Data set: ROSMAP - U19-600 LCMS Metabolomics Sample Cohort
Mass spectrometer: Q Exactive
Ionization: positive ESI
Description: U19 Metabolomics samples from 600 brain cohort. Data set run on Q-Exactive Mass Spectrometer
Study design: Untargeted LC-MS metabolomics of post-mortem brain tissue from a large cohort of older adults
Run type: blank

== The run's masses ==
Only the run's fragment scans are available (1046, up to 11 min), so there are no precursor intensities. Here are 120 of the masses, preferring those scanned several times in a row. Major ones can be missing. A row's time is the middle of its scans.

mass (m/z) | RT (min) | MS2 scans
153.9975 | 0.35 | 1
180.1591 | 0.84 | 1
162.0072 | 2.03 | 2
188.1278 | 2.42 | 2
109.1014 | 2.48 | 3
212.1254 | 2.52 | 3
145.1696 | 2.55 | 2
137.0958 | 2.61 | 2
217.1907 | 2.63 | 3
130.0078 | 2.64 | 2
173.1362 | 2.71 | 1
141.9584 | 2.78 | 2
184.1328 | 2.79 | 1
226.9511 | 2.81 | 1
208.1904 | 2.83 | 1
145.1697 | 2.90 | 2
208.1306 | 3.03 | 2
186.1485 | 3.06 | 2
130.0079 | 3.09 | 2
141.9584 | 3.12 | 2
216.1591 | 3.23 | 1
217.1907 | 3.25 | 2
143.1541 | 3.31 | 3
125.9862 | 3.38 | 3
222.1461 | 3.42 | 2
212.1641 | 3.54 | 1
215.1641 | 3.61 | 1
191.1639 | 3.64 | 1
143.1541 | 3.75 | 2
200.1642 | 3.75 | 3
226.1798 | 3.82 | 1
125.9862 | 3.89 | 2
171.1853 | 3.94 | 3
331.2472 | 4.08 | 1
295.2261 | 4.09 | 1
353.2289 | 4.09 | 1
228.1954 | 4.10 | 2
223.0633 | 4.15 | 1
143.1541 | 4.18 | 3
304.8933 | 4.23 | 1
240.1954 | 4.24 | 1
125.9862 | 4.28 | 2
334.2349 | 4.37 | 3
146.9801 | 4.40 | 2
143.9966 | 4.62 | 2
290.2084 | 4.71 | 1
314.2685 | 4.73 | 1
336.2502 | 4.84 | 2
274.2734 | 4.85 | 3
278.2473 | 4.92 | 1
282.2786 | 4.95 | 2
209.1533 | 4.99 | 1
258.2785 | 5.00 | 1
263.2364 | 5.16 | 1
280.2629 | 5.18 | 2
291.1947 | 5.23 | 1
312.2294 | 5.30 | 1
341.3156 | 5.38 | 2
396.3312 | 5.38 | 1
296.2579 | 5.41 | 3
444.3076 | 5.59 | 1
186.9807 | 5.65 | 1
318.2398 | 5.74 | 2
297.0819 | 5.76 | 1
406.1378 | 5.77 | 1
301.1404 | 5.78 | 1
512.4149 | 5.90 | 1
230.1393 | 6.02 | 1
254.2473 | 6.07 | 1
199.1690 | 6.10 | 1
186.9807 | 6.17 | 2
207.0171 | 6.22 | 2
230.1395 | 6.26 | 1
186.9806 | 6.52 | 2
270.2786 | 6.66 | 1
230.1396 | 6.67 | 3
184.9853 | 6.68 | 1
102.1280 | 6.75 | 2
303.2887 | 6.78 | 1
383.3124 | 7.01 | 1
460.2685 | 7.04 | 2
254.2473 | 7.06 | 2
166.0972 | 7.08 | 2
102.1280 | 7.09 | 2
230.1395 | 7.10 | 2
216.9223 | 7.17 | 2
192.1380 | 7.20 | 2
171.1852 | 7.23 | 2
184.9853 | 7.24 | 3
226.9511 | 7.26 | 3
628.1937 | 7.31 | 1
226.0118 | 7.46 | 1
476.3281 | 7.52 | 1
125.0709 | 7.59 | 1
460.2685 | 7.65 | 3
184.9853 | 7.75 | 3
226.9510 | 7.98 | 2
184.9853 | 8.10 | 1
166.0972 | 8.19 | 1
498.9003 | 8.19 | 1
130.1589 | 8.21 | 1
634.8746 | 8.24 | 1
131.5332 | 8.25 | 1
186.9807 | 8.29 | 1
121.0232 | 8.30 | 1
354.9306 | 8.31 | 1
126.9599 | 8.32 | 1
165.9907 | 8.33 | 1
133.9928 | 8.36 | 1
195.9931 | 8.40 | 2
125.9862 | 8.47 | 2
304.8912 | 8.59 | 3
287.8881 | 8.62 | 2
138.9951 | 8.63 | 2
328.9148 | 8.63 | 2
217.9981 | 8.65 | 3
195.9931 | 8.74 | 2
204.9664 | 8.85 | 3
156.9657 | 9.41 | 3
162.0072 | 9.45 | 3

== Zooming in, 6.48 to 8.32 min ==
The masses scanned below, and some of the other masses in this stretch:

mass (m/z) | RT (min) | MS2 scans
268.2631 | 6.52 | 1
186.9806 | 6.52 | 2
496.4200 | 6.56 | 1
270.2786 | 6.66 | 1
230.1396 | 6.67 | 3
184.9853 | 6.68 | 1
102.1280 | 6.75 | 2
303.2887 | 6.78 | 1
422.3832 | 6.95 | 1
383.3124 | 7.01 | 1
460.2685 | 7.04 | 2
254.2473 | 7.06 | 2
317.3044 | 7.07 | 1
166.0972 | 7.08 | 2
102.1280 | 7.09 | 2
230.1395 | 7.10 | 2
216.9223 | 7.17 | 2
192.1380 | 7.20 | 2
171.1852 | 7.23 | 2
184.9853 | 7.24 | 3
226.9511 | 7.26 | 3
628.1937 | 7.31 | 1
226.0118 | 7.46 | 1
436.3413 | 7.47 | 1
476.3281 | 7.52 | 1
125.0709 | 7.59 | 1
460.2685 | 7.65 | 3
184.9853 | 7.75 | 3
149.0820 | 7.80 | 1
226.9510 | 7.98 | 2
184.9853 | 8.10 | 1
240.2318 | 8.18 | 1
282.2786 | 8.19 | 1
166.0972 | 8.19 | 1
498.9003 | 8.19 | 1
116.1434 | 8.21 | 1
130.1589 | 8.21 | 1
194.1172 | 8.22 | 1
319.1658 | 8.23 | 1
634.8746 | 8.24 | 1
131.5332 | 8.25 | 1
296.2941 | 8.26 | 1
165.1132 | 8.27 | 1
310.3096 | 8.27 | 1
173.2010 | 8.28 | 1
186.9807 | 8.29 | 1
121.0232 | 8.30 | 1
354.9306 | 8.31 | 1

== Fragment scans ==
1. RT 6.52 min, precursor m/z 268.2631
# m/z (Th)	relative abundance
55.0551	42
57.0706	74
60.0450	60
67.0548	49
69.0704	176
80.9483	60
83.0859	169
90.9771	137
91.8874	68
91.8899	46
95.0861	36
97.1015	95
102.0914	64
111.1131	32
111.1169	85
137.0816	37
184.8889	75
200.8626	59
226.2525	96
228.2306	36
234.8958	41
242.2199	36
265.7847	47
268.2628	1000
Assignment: Ion formula C17H34NO+; adduct and structure open.
Fragment ions: 55.0551 C4H7+; 57.0706 C4H9+; 60.0450 C2H6NO+; 67.0548 C5H7+; 69.0704 C5H9+ (loss of C12H25NO); 83.0859 C6H11+ (loss of C11H23NO); 95.0861 C7H11+ (loss of C10H23NO); 97.1015 C7H13+ (loss of C10H21NO); 102.0914 C5H12NO+ (loss of C12H22); 111.1169 C8H15+ (loss of C9H19NO); 226.2525 C15H32N+ (loss of C2H2O); 268.2628 precursor

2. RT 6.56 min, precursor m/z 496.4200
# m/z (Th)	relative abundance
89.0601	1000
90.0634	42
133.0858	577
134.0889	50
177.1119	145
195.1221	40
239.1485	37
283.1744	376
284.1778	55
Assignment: C26H58NO7+; most likely C26H54O7 as [M+NH4]+. No structure assigned. Likely class: Organooxygen compounds.
Fragment ions: 283.1744 C12H27O7+

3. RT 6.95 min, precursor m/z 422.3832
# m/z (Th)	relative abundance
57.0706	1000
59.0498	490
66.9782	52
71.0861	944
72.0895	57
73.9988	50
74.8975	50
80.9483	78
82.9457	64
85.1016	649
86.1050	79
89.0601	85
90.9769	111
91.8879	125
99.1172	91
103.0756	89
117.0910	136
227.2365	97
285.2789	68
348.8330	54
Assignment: C23H52NO5+; most likely C23H48O5 as [M+NH4]+. No structure assigned. Likely class: Organooxygen compounds.
Structure candidates for C23H48O5 [M+NH4]+, most likely first: CCCCCCCCCCCCOCC(C)OCC(C)OCC(C)OCCO (in silico), p=14%; CCCCCCCCCCCCOCC(C)OCC(C)OCCOCC(C)O (in silico), p=3%; something else, p=83%
Fragment ions: 57.0706 C4H9+; 59.0498 C3H7O+; 71.0861 C5H11+; 85.1016 C6H13+; 99.1172 C7H15+; 103.0756 C5H11O2+; 117.0910 C6H13O2+; 227.2365 C15H31O+

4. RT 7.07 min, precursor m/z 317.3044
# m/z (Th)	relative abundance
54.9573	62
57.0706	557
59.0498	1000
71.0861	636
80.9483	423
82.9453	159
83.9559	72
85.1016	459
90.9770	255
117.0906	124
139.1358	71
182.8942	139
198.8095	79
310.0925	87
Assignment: C19H41O3+; most likely C19H40O3 as [M+H]+. No structure assigned. Likely class: Organooxygen compounds.
Fragment ions: 57.0706 C4H9+; 59.0498 C3H7O+; 71.0861 C5H11+; 85.1016 C6H13+; 117.0906 C6H13O2+

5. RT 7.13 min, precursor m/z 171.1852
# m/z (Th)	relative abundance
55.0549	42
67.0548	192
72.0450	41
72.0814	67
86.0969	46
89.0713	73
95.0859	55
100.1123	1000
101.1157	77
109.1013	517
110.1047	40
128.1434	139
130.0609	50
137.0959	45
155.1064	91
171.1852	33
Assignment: C10H23N2+; most likely C10H22N2 as [M+H]+. No structure assigned.
Fragment ions: 55.0549 C4H7+ (loss of C6H16N2); 67.0548 C5H7+; 72.0814 C4H10N+ (loss of C6H13N); 86.0969 C5H12N+ (loss of C5H11N); 100.1123 C6H14N+ (loss of C4H9N); 128.1434 C8H18N+ (loss of C2H5N); 171.1852 precursor

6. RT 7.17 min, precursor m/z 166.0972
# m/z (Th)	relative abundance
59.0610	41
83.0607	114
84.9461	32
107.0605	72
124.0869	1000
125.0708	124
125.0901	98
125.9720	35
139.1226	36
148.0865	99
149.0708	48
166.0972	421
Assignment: C8H12N3O+; most likely C8H11N3O as [M+H]+. No structure assigned.
Structure candidates for C8H11N3O [M+H]+, most likely first: N-(2,5-dimethylpyrimidin-4-yl)acetamide, CC(=O)Nc1nc(C)ncc1C (in silico), p=9%; CC(=O)Nc1cnc(C)nc1C (in silico), p=4%; CC(=O)Nc1nc(C)cnc1C (in silico), p=4%; something else, p=83%
Fragment ions: 59.0610 C2H7N2+ (loss of C6H5NO); 83.0607 C4H7N2+ (loss of C4H5NO); 107.0605 C6H7N2+ (loss of C2H5NO); 124.0869 C6H10N3+ (loss of C2H2O); 125.0708 C6H9N2O+ (loss of C2H3N); 148.0865 C8H10N3+ (loss of H2O); 149.0708 C8H9N2O+ (loss of NH3); 166.0972 precursor

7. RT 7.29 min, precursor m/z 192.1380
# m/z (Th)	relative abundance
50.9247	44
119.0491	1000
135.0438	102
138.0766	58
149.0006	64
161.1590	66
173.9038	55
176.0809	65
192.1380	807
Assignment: Ion formula C12H18NO+; adduct and structure open.
Fragment ions: 119.0491 C8H7O+ (loss of C4H11N); 192.1380 precursor

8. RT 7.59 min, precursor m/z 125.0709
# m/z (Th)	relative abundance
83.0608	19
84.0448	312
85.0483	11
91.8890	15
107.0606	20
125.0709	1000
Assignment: Ion formula C6H9N2O+; adduct and structure open.
Fragment ions: 83.0608 C4H7N2+ (loss of C2H2O); 84.0448 C4H6NO+ (loss of C2H3N); 107.0606 C6H7N2+ (loss of H2O); 125.0709 precursor

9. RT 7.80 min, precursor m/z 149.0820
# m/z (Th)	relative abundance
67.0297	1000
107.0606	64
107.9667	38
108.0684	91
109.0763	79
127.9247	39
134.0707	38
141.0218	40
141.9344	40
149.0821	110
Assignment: Ion formula C7H9N4+; adduct and structure open.
Fragment ions: 67.0297 C3H3N2+ (loss of C4H6N2); 107.0606 C6H7N2+ (loss of CH2N2); 109.0763 C6H9N2+ (loss of CN2); 149.0821 precursor

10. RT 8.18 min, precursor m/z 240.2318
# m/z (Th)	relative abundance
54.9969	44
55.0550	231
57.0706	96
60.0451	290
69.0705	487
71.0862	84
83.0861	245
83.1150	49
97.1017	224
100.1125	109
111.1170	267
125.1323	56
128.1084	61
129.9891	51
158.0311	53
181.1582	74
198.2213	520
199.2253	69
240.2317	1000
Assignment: Ion formula C15H30NO+; adduct and structure open.
Fragment ions: 55.0550 C4H7+ (loss of C11H23NO); 57.0706 C4H9+ (loss of C11H21NO); 60.0451 C2H6NO+ (loss of C13H24); 69.0705 C5H9+ (loss of C10H21NO); 71.0862 C5H11+ (loss of C10H19NO); 83.0861 C6H11+ (loss of C9H19NO); 97.1017 C7H13+ (loss of C8H17NO); 100.1125 C6H14N+ (loss of C9H16O); 111.1170 C8H15+ (loss of C7H15NO); 125.1323 C9H17+ (loss of C6H13NO); 181.1582 C12H21O+ (loss of C3H9N); 198.2213 C13H28N+ (loss of C2H2O); 240.2317 precursor

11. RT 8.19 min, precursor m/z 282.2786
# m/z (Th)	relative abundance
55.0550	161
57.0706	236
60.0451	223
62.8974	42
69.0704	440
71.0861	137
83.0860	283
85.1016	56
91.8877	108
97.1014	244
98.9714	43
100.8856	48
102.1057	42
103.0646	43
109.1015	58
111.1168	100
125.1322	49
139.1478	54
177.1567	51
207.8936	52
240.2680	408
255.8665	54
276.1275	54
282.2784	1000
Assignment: Ion formula C18H36NO+; adduct and structure open.
Structure candidates, most likely first: N-[(E)-hexadec-2-enyl]acetamide, CCCCCCCCCCCCCC=CCNC(C)=O as [M+H]+, p=26%; N-[(2S,3R)-3-hydroxyhexadecan-2-yl]acetamide, CCCCCCCCCCCCCC(O)C(C)NC(C)=O as [M+H-H2O]+, p=8%; something else, p=66%
Fragment ions: 55.0550 C4H7+; 57.0706 C4H9+; 60.0451 C2H6NO+; 69.0704 C5H9+; 71.0861 C5H11+; 83.0860 C6H11+ (loss of C12H25NO); 85.1016 C6H13+ (loss of C12H23NO); 97.1014 C7H13+ (loss of C11H23NO); 109.1015 C8H13+ (loss of C10H23NO); 111.1168 C8H15+ (loss of C10H21NO); 125.1322 C9H17+ (loss of C9H19NO); 139.1478 C10H19+ (loss of C8H17NO); 240.2680 C16H34N+ (loss of C2H2O); 282.2784 precursor

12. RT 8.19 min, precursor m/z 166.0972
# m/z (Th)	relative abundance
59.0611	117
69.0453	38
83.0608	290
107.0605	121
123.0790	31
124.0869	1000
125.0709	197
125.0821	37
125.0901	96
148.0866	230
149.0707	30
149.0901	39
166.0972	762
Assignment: C8H12N3O+; most likely C8H11N3O as [M+H]+. No structure assigned.
Structure candidates for C8H11N3O [M+H]+, most likely first: N-(2,5-dimethylpyrimidin-4-yl)acetamide, CC(=O)Nc1nc(C)ncc1C (in silico), p=9%; CC(=O)Nc1cnc(C)nc1C (in silico), p=4%; CC(=O)Nc1nc(C)cnc1C (in silico), p=4%; something else, p=83%
Fragment ions: 59.0611 C2H7N2+ (loss of C6H5NO); 83.0608 C4H7N2+ (loss of C4H5NO); 107.0605 C6H7N2+ (loss of C2H5NO); 124.0869 C6H10N3+ (loss of C2H2O); 125.0709 C6H9N2O+ (loss of C2H3N); 148.0866 C8H10N3+ (loss of H2O); 166.0972 precursor

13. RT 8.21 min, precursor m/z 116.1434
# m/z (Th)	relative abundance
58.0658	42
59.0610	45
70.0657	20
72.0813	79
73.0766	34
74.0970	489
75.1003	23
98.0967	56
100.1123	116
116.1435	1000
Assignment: C7H18N+; most likely C7H17N as [M+H]+. No structure assigned. Likely class: Organonitrogen compounds.
Structure candidates for C7H17N [M+H]+, most likely first: N,N-diethylpropan-2-amine, CCN(CC)C(C)C, p=10%; CCCN(CC)CC, p=6%; something else, p=84%
Fragment ions: 58.0658 C3H8N+ (loss of C4H10); 72.0813 C4H10N+ (loss of C3H8); 74.0970 C4H12N+ (loss of C3H6); 100.1123 C6H14N+ (loss of CH4); 116.1435 precursor

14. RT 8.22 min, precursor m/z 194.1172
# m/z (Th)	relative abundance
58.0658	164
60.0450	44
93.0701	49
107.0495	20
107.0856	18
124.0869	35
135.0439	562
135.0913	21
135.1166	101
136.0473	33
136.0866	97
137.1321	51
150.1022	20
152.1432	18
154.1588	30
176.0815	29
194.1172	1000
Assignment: Ion formula C11H16NO2+; adduct and structure open.
Structure candidates for C11H16NO2 [M]+, most likely first: (4-carboxyphenyl)methyl-trimethylazanium, C[N+](C)(C)Cc1ccc(C(=O)O)cc1, p=38%; something else, p=62%
Fragment ions: 58.0658 C3H8N+ (loss of C8H8O2); 60.0450 C2H6NO+ (loss of C9H10O); 93.0701 C7H9+ (loss of C4H7NO2); 135.0439 C8H7O2+ (loss of C3H9N); 135.1166 C10H15+ (loss of CHNO2); 194.1172 precursor

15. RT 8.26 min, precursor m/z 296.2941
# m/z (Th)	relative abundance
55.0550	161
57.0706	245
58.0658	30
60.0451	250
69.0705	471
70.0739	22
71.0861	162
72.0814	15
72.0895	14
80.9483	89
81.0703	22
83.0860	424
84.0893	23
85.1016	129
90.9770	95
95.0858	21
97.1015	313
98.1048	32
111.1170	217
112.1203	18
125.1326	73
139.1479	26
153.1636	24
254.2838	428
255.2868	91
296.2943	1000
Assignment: Ion formula C19H38NO+; adduct and structure open.
Fragment ions: 55.0550 C4H7+; 57.0706 C4H9+; 58.0658 C3H8N+; 60.0451 C2H6NO+; 69.0705 C5H9+; 71.0861 C5H11+; 81.0703 C6H9+; 83.0860 C6H11+; 85.1016 C6H13+; 95.0858 C7H11+; 97.1015 C7H13+ (loss of C12H25NO); 111.1170 C8H15+ (loss of C11H23NO); 125.1326 C9H17+ (loss of C10H21NO); 139.1479 C10H19+ (loss of C9H19NO); 153.1636 C11H21+ (loss of C8H17NO); 254.2838 C17H36N+ (loss of C2H2O); 296.2943 precursor

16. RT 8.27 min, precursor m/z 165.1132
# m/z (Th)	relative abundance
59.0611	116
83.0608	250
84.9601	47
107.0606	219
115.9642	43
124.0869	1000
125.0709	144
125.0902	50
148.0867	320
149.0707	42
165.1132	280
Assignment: Ion formula C8H13N4+; adduct and structure open.
Fragment ions: 59.0611 C2H7N2+ (loss of C6H6N2); 83.0608 C4H7N2+ (loss of C4H6N2); 107.0606 C6H7N2+ (loss of C2H6N2); 124.0869 C6H10N3+ (loss of C2H3N); 148.0867 C8H10N3+ (loss of NH3); 165.1132 precursor

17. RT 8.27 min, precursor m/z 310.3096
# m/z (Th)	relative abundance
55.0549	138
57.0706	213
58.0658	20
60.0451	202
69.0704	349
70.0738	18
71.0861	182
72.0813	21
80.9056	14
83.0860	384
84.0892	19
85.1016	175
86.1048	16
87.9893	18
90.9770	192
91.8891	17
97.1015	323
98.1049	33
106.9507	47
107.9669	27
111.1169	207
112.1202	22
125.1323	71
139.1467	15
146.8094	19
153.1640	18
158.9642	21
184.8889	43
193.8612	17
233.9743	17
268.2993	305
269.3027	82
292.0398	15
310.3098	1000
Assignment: Ion formula C20H40NO+; adduct and structure open.
Fragment ions: 55.0549 C4H7+; 57.0706 C4H9+; 58.0658 C3H8N+; 60.0451 C2H6NO+; 69.0704 C5H9+; 71.0861 C5H11+; 72.0813 C4H10N+; 83.0860 C6H11+; 85.1016 C6H13+; 97.1015 C7H13+; 111.1169 C8H15+ (loss of C12H25NO); 125.1323 C9H17+ (loss of C11H23NO); 153.1640 C11H21+ (loss of C9H19NO); 268.2993 C18H38N+ (loss of C2H2O); 310.3098 precursor

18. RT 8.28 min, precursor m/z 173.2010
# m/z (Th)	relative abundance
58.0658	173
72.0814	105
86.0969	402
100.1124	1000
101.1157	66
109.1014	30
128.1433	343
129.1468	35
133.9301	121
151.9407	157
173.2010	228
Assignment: C10H25N2+; most likely C10H24N2 as [M+H]+. No structure assigned. Likely class: Organonitrogen compounds.
Structure candidates for C10H24N2 [M+H]+, most likely first: 1-N,1-N,3-N-triethylbutane-1,3-diamine, CCNC(C)CCN(CC)CC, p=11%; something else, p=89%
Fragment ions: 58.0658 C3H8N+ (loss of C7H17N); 72.0814 C4H10N+ (loss of C6H15N); 86.0969 C5H12N+ (loss of C5H13N); 100.1124 C6H14N+ (loss of C4H11N); 128.1433 C8H18N+ (loss of C2H7N); 173.2010 precursor

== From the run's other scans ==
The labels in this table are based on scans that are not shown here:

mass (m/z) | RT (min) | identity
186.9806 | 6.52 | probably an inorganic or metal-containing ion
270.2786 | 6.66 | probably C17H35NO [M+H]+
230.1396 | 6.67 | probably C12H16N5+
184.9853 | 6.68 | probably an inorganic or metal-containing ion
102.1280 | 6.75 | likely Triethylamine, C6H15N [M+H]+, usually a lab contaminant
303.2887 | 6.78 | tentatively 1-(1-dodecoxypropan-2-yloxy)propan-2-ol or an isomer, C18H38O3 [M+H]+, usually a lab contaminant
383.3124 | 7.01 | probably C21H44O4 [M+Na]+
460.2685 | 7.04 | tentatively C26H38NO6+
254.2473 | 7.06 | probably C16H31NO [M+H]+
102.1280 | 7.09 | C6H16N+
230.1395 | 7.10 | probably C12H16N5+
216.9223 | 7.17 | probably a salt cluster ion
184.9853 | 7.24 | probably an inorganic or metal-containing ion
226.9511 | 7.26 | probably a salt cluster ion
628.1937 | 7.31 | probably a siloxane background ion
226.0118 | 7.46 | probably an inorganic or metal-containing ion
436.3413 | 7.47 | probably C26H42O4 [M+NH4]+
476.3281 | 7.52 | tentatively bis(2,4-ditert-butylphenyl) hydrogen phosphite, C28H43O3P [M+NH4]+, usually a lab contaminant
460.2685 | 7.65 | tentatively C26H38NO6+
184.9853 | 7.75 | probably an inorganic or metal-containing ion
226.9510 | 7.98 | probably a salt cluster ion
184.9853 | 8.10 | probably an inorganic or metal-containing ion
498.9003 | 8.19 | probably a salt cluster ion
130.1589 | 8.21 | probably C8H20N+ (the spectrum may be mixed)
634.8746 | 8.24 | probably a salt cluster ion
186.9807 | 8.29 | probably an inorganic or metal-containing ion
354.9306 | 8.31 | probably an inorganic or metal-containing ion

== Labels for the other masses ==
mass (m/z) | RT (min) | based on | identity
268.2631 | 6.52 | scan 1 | C17H34NO+
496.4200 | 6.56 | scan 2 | probably C26H54O7 [M+NH4]+, in a PEG-type series, so probably a contaminant
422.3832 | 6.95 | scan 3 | probably C23H48O5 [M+NH4]+
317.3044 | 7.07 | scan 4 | probably C19H40O3 [M+H]+
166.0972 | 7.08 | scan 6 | probably C8H11N3O [M+H]+
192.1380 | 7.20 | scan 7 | C12H18NO+
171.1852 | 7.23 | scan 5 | probably C10H22N2 [M+H]+
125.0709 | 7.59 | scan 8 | C6H9N2O+
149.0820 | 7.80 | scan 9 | C7H9N4+
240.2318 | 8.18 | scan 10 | C15H30NO+
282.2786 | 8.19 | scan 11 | C18H36NO+
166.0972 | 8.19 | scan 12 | probably C8H11N3O [M+H]+
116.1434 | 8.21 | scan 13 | probably C7H17N [M+H]+
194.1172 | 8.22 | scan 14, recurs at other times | C11H16NO2+ (perhaps background, or a peak's tail)
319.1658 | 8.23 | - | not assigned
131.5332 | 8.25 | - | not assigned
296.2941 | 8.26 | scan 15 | C19H38NO+
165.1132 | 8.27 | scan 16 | C8H13N4+
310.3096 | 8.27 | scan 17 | C20H40NO+
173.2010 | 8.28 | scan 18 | probably C10H24N2 [M+H]+
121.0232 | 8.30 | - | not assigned